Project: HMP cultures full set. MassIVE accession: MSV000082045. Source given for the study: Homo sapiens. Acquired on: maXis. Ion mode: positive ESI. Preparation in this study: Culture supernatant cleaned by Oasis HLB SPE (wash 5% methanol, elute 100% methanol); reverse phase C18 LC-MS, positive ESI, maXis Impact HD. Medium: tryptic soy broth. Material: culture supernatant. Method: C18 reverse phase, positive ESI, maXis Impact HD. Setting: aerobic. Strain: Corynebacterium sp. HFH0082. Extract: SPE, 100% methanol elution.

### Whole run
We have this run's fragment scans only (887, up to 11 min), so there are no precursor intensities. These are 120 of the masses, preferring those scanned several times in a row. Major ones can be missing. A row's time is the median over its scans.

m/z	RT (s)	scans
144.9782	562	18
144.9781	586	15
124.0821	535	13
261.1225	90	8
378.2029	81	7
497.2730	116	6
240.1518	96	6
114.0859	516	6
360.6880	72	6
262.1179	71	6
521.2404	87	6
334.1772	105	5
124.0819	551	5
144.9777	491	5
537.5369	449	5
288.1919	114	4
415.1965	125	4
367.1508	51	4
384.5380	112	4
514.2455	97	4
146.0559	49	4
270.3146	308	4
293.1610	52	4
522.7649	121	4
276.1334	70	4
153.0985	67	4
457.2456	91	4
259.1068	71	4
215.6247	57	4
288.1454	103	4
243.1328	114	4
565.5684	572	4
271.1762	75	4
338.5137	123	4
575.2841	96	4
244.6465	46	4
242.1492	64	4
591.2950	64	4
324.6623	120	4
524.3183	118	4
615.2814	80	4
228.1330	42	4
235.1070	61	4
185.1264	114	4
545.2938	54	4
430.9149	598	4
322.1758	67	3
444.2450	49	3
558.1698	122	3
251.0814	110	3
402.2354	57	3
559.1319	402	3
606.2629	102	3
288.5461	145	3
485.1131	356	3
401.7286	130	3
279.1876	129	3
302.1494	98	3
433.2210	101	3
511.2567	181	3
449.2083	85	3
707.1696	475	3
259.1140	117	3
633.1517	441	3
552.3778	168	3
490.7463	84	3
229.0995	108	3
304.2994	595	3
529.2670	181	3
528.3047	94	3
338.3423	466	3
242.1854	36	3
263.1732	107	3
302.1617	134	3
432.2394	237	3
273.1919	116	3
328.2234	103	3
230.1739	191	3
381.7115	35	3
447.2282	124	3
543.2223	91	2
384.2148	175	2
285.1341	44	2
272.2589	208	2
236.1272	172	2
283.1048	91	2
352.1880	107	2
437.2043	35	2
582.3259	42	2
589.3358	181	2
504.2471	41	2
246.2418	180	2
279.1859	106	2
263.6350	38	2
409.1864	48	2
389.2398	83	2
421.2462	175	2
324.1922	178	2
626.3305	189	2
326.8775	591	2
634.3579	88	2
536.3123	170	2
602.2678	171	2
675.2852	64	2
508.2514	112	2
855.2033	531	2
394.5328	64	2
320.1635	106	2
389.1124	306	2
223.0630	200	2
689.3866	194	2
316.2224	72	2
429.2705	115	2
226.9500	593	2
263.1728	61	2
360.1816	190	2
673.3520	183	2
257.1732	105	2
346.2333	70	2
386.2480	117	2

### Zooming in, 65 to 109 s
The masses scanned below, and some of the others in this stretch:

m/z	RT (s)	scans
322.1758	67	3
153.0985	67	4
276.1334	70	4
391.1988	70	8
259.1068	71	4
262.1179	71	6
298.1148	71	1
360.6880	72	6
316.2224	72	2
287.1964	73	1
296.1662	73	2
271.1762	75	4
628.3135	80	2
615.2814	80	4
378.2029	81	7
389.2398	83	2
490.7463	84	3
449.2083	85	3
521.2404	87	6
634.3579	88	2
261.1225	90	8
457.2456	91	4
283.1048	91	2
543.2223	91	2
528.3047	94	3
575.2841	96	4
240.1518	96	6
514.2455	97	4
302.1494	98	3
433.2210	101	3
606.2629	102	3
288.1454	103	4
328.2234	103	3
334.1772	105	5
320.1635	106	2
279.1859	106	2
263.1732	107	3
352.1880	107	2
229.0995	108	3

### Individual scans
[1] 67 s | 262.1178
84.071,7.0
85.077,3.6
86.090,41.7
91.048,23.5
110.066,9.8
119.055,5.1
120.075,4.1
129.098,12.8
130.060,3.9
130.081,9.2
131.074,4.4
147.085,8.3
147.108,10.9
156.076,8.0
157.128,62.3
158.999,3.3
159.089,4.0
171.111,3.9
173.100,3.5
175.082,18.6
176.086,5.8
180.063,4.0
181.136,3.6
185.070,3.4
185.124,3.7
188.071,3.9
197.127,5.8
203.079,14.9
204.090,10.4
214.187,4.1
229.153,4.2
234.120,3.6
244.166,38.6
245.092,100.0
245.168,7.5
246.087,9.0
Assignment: Best ion formula, uncertain: C13H16N3O3+. Some main peaks are unassigned, so the spectrum may be mixed.

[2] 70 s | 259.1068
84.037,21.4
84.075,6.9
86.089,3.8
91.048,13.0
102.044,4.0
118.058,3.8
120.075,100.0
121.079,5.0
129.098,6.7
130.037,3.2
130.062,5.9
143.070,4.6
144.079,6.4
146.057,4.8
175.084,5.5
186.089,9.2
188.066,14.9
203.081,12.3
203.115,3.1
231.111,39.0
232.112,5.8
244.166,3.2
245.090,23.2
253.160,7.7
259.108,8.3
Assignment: Best ion formula, uncertain: C14H15N2O3+. A better scan would help confirm this. Some main peaks are unassigned, so the spectrum may be mixed.

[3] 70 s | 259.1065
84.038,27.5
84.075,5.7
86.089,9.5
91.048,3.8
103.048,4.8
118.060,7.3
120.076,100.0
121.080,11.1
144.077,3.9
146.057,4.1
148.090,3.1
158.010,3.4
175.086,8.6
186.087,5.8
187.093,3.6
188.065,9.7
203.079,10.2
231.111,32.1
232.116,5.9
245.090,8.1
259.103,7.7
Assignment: Best ion formula, uncertain: C14H15N2O3+. A better scan would help confirm this. Some main peaks are unassigned, so the spectrum may be mixed.

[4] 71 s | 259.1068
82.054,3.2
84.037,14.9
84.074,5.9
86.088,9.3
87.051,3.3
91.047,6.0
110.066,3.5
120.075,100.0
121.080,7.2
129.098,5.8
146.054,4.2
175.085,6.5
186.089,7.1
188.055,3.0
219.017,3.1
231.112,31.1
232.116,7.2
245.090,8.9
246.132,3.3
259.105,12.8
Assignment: Best ion formula, uncertain: C14H15N2O3+. A better scan would help confirm this. Some main peaks are unassigned, so the spectrum may be mixed.

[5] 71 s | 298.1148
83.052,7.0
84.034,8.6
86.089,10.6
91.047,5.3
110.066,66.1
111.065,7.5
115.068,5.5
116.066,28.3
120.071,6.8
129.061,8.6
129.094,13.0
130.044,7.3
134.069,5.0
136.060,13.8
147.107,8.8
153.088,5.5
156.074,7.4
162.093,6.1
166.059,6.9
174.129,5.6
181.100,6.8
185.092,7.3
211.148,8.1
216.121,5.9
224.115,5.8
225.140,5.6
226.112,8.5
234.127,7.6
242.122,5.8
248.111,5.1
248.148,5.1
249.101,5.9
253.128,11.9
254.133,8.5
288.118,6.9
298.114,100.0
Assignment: Best ion formula, uncertain: C14H17N3NaO3+. This ion alone may not settle the call. Some main peaks are unassigned, so the spectrum may be mixed.

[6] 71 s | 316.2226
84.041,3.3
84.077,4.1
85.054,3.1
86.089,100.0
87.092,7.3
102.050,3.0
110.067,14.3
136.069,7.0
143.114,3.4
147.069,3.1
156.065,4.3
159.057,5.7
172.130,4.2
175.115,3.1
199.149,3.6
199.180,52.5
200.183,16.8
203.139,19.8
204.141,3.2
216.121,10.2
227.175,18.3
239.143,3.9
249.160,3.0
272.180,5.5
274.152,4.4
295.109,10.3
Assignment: Best ion formula, uncertain: C15H30N3O4+. A better scan would help confirm this. Some main peaks are unassigned, so the spectrum may be mixed.

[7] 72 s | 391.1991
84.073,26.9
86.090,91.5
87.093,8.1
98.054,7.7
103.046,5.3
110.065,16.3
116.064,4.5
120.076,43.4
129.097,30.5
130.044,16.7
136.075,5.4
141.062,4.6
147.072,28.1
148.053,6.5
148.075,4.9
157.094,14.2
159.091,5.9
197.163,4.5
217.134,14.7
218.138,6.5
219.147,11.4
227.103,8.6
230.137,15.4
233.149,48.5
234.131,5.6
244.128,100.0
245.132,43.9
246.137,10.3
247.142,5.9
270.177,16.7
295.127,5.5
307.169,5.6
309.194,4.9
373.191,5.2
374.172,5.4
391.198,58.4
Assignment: Best ion formula, uncertain: C22H28N2NaO3+. Some main peaks are unassigned, so the spectrum may be mixed.

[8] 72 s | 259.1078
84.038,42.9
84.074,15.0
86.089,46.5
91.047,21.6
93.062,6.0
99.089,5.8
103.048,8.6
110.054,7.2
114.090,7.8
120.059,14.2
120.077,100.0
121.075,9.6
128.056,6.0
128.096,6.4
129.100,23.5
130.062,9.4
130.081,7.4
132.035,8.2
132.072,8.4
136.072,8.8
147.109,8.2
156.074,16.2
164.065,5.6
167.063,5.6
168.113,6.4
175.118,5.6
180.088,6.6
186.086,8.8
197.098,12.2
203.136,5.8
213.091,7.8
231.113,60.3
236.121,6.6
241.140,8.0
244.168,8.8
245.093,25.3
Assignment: Best ion formula, uncertain: C14H15N2O3+.

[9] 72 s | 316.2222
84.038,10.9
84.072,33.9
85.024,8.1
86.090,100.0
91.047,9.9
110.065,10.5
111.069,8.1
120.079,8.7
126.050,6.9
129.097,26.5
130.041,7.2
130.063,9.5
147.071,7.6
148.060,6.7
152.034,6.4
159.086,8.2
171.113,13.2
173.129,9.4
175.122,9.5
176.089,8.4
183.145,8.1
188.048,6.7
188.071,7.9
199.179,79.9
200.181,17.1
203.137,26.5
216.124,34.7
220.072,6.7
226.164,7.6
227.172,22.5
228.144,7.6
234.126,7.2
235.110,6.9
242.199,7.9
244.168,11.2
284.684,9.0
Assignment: Best ion formula, uncertain: C15H30N3O4+. A better scan would help confirm this.

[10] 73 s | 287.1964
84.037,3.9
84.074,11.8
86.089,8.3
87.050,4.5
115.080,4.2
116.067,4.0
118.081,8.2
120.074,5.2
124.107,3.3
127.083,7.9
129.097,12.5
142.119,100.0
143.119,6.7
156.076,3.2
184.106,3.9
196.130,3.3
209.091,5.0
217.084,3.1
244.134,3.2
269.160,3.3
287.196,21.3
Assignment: C14H27N2O4+; most likely C14H26N2O4 as [M+H]+. No structure assigned. Some main peaks are unassigned, so the spectrum may be mixed.

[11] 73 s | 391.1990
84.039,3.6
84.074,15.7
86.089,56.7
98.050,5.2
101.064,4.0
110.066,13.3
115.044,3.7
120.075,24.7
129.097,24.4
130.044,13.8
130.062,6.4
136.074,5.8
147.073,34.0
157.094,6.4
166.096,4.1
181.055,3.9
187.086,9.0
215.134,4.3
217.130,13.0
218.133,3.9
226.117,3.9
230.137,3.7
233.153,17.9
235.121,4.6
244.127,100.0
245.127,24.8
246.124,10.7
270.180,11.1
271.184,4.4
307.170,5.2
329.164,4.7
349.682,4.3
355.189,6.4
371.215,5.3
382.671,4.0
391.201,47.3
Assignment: Best ion formula, uncertain: C22H28N2NaO3+.

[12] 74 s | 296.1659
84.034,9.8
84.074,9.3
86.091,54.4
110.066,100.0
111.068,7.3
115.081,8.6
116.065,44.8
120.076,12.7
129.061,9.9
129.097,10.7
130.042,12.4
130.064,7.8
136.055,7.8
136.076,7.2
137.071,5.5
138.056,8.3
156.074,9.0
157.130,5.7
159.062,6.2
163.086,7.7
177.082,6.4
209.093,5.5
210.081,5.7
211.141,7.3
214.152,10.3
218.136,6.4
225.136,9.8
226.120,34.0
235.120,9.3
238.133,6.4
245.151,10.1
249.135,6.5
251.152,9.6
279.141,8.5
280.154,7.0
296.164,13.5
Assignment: Small ions: 138.056 C7H8NO2+, 136.076 C8H10NO+, 130.064 C9H8N+.

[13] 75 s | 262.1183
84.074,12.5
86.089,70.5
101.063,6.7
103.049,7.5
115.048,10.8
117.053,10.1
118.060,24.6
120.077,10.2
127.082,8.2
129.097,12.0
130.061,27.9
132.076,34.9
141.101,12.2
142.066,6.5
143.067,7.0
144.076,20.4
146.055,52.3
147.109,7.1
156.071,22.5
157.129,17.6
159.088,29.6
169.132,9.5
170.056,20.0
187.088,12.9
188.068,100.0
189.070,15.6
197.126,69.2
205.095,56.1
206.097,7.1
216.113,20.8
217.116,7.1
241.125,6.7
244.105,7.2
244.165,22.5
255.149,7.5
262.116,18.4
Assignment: Best ion formula, uncertain: C13H16N3O3+. Possibly formed in the source. Some main peaks are unassigned, so the spectrum may be mixed.

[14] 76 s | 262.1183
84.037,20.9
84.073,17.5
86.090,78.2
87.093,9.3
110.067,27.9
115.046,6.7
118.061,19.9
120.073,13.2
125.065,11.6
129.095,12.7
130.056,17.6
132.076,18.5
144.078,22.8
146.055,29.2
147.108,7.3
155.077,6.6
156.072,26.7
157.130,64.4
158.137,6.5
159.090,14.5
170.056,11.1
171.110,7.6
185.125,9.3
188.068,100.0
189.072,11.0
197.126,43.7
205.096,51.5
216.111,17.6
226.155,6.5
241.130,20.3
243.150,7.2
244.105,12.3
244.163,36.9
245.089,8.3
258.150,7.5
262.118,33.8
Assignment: Composition C13H16N3O3+; not identified further. Possibly formed in the source. Some main peaks are unassigned, so the spectrum may be mixed.

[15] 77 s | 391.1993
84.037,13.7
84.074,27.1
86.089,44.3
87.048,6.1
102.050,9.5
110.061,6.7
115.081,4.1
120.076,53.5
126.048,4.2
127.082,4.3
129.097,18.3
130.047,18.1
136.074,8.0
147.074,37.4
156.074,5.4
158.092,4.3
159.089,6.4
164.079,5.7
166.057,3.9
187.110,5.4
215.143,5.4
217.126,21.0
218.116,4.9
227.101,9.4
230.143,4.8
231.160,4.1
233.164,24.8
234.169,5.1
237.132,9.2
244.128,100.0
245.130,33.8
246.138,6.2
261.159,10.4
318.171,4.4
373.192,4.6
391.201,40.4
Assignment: Best ion formula, uncertain: C22H28N2NaO3+.

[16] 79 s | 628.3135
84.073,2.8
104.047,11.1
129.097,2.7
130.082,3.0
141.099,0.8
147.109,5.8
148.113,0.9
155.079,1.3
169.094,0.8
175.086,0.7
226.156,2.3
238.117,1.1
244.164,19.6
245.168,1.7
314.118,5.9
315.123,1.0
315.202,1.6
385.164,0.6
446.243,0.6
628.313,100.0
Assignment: C27H46N7O8S+; most likely C27H45N7O8S as [M+H]+. No structure assigned. (p = 0.87). Likely class: Polypeptides. A better scan would help confirm this.
Possible structures for C27H45N7O8S [M+H]+ (probability):
- CSCCC(NC(=O)C(C)NC(=O)C1CCC(=O)N1)C(=O)NC(C)C(=O)N1CCCC1C(=O)NC(CCCCN)C(=O)O (in silico): 16%
- something else: 84%
Peak formulas, by exact mass:
- 238.117 C11H16N3O3+
- 244.164 C11H22N3O3+
- 315.202 C14H27N4O4+
- 628.313 C27H46N7O8S+ (precursor)

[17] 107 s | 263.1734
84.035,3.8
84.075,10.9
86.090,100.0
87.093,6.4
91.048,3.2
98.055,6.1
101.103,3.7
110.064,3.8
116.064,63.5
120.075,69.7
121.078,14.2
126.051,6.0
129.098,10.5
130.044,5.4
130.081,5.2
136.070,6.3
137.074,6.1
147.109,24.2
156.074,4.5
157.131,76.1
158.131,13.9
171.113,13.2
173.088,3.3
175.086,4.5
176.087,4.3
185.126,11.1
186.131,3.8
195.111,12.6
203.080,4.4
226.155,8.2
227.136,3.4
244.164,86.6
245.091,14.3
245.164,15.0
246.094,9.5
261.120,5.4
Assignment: Best ion formula, uncertain: C15H23N2O2+. A better scan would help confirm this. Some main peaks are unassigned, so the spectrum may be mixed.

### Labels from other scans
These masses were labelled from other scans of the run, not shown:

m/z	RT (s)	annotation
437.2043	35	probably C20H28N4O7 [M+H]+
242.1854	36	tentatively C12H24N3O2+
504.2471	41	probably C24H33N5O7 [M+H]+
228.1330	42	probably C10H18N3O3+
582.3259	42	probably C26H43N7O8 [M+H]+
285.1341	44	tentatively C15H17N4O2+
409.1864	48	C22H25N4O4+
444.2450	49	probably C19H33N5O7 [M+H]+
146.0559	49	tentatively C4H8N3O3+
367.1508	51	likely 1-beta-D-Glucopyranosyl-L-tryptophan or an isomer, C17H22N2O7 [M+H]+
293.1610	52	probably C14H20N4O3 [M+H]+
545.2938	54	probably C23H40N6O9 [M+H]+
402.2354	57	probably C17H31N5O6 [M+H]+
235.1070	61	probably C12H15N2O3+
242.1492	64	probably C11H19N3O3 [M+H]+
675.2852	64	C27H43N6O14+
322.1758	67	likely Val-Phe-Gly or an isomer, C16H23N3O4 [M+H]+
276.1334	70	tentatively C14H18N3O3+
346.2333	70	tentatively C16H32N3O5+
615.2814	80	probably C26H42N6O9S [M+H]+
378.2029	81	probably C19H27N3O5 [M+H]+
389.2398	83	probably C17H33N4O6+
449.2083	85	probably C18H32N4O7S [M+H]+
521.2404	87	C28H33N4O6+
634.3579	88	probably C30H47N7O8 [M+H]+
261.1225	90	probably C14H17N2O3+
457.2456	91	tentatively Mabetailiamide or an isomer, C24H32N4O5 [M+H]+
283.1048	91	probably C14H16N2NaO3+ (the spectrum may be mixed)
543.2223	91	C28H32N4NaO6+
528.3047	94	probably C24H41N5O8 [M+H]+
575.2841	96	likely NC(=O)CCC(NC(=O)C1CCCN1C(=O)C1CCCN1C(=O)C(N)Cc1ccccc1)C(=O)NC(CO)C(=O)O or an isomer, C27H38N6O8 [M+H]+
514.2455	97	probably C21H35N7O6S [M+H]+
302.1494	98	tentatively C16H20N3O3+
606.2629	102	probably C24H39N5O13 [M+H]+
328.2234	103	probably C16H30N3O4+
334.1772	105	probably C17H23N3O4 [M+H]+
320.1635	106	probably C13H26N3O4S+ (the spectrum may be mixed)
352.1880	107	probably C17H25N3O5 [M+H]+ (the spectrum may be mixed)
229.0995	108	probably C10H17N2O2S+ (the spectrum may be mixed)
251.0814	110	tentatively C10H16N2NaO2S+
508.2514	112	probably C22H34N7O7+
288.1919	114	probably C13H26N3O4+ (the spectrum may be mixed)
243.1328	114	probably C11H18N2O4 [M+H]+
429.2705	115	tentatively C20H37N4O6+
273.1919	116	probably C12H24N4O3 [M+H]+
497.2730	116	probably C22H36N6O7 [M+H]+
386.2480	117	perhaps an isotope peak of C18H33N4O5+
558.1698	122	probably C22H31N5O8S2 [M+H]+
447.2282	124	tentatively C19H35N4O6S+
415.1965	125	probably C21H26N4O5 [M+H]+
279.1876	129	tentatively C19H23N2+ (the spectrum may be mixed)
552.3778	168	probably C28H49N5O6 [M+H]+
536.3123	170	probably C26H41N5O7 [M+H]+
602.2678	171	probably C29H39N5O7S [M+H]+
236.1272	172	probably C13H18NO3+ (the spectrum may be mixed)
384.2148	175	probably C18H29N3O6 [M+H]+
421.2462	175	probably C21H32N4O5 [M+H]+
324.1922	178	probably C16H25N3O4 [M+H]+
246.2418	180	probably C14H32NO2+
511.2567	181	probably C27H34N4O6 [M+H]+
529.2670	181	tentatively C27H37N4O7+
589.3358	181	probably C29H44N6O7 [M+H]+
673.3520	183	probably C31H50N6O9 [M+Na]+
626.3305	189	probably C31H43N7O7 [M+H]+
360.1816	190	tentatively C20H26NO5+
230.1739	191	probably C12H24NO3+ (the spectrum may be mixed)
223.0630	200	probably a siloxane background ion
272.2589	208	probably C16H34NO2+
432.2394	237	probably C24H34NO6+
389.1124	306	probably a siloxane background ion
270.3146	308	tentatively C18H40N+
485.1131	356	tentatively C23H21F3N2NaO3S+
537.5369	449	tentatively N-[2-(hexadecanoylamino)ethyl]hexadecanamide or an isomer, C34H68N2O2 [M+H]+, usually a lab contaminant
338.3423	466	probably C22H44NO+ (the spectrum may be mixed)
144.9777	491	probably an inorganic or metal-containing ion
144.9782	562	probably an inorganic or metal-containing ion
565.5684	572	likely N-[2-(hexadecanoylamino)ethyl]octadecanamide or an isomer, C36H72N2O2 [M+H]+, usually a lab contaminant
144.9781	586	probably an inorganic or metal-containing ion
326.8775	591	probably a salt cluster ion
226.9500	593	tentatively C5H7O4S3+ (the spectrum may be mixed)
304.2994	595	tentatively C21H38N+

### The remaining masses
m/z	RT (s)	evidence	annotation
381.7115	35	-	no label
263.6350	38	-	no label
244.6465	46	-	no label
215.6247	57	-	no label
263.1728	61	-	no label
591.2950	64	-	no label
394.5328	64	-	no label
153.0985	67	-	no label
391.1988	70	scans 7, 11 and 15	tentatively C22H28N2NaO3+ (the spectrum may be mixed)
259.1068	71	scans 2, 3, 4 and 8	tentatively C14H15N2O3+ (the spectrum may be mixed)
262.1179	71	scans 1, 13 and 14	tentatively C13H16N3O3+ (the spectrum may be mixed)
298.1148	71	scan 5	tentatively C14H17N3NaO3+ (the spectrum may be mixed)
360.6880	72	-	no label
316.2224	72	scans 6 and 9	tentatively C15H30N3O4+ (the spectrum may be mixed)
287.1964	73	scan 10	probably C14H26N2O4 [M+H]+ (the spectrum may be mixed)
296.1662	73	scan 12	no label
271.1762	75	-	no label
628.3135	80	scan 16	probably C27H45N7O8S [M+H]+
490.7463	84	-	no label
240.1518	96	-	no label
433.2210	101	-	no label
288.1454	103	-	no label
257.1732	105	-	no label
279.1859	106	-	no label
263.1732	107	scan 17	tentatively C15H23N2O2+ (the spectrum may be mixed)
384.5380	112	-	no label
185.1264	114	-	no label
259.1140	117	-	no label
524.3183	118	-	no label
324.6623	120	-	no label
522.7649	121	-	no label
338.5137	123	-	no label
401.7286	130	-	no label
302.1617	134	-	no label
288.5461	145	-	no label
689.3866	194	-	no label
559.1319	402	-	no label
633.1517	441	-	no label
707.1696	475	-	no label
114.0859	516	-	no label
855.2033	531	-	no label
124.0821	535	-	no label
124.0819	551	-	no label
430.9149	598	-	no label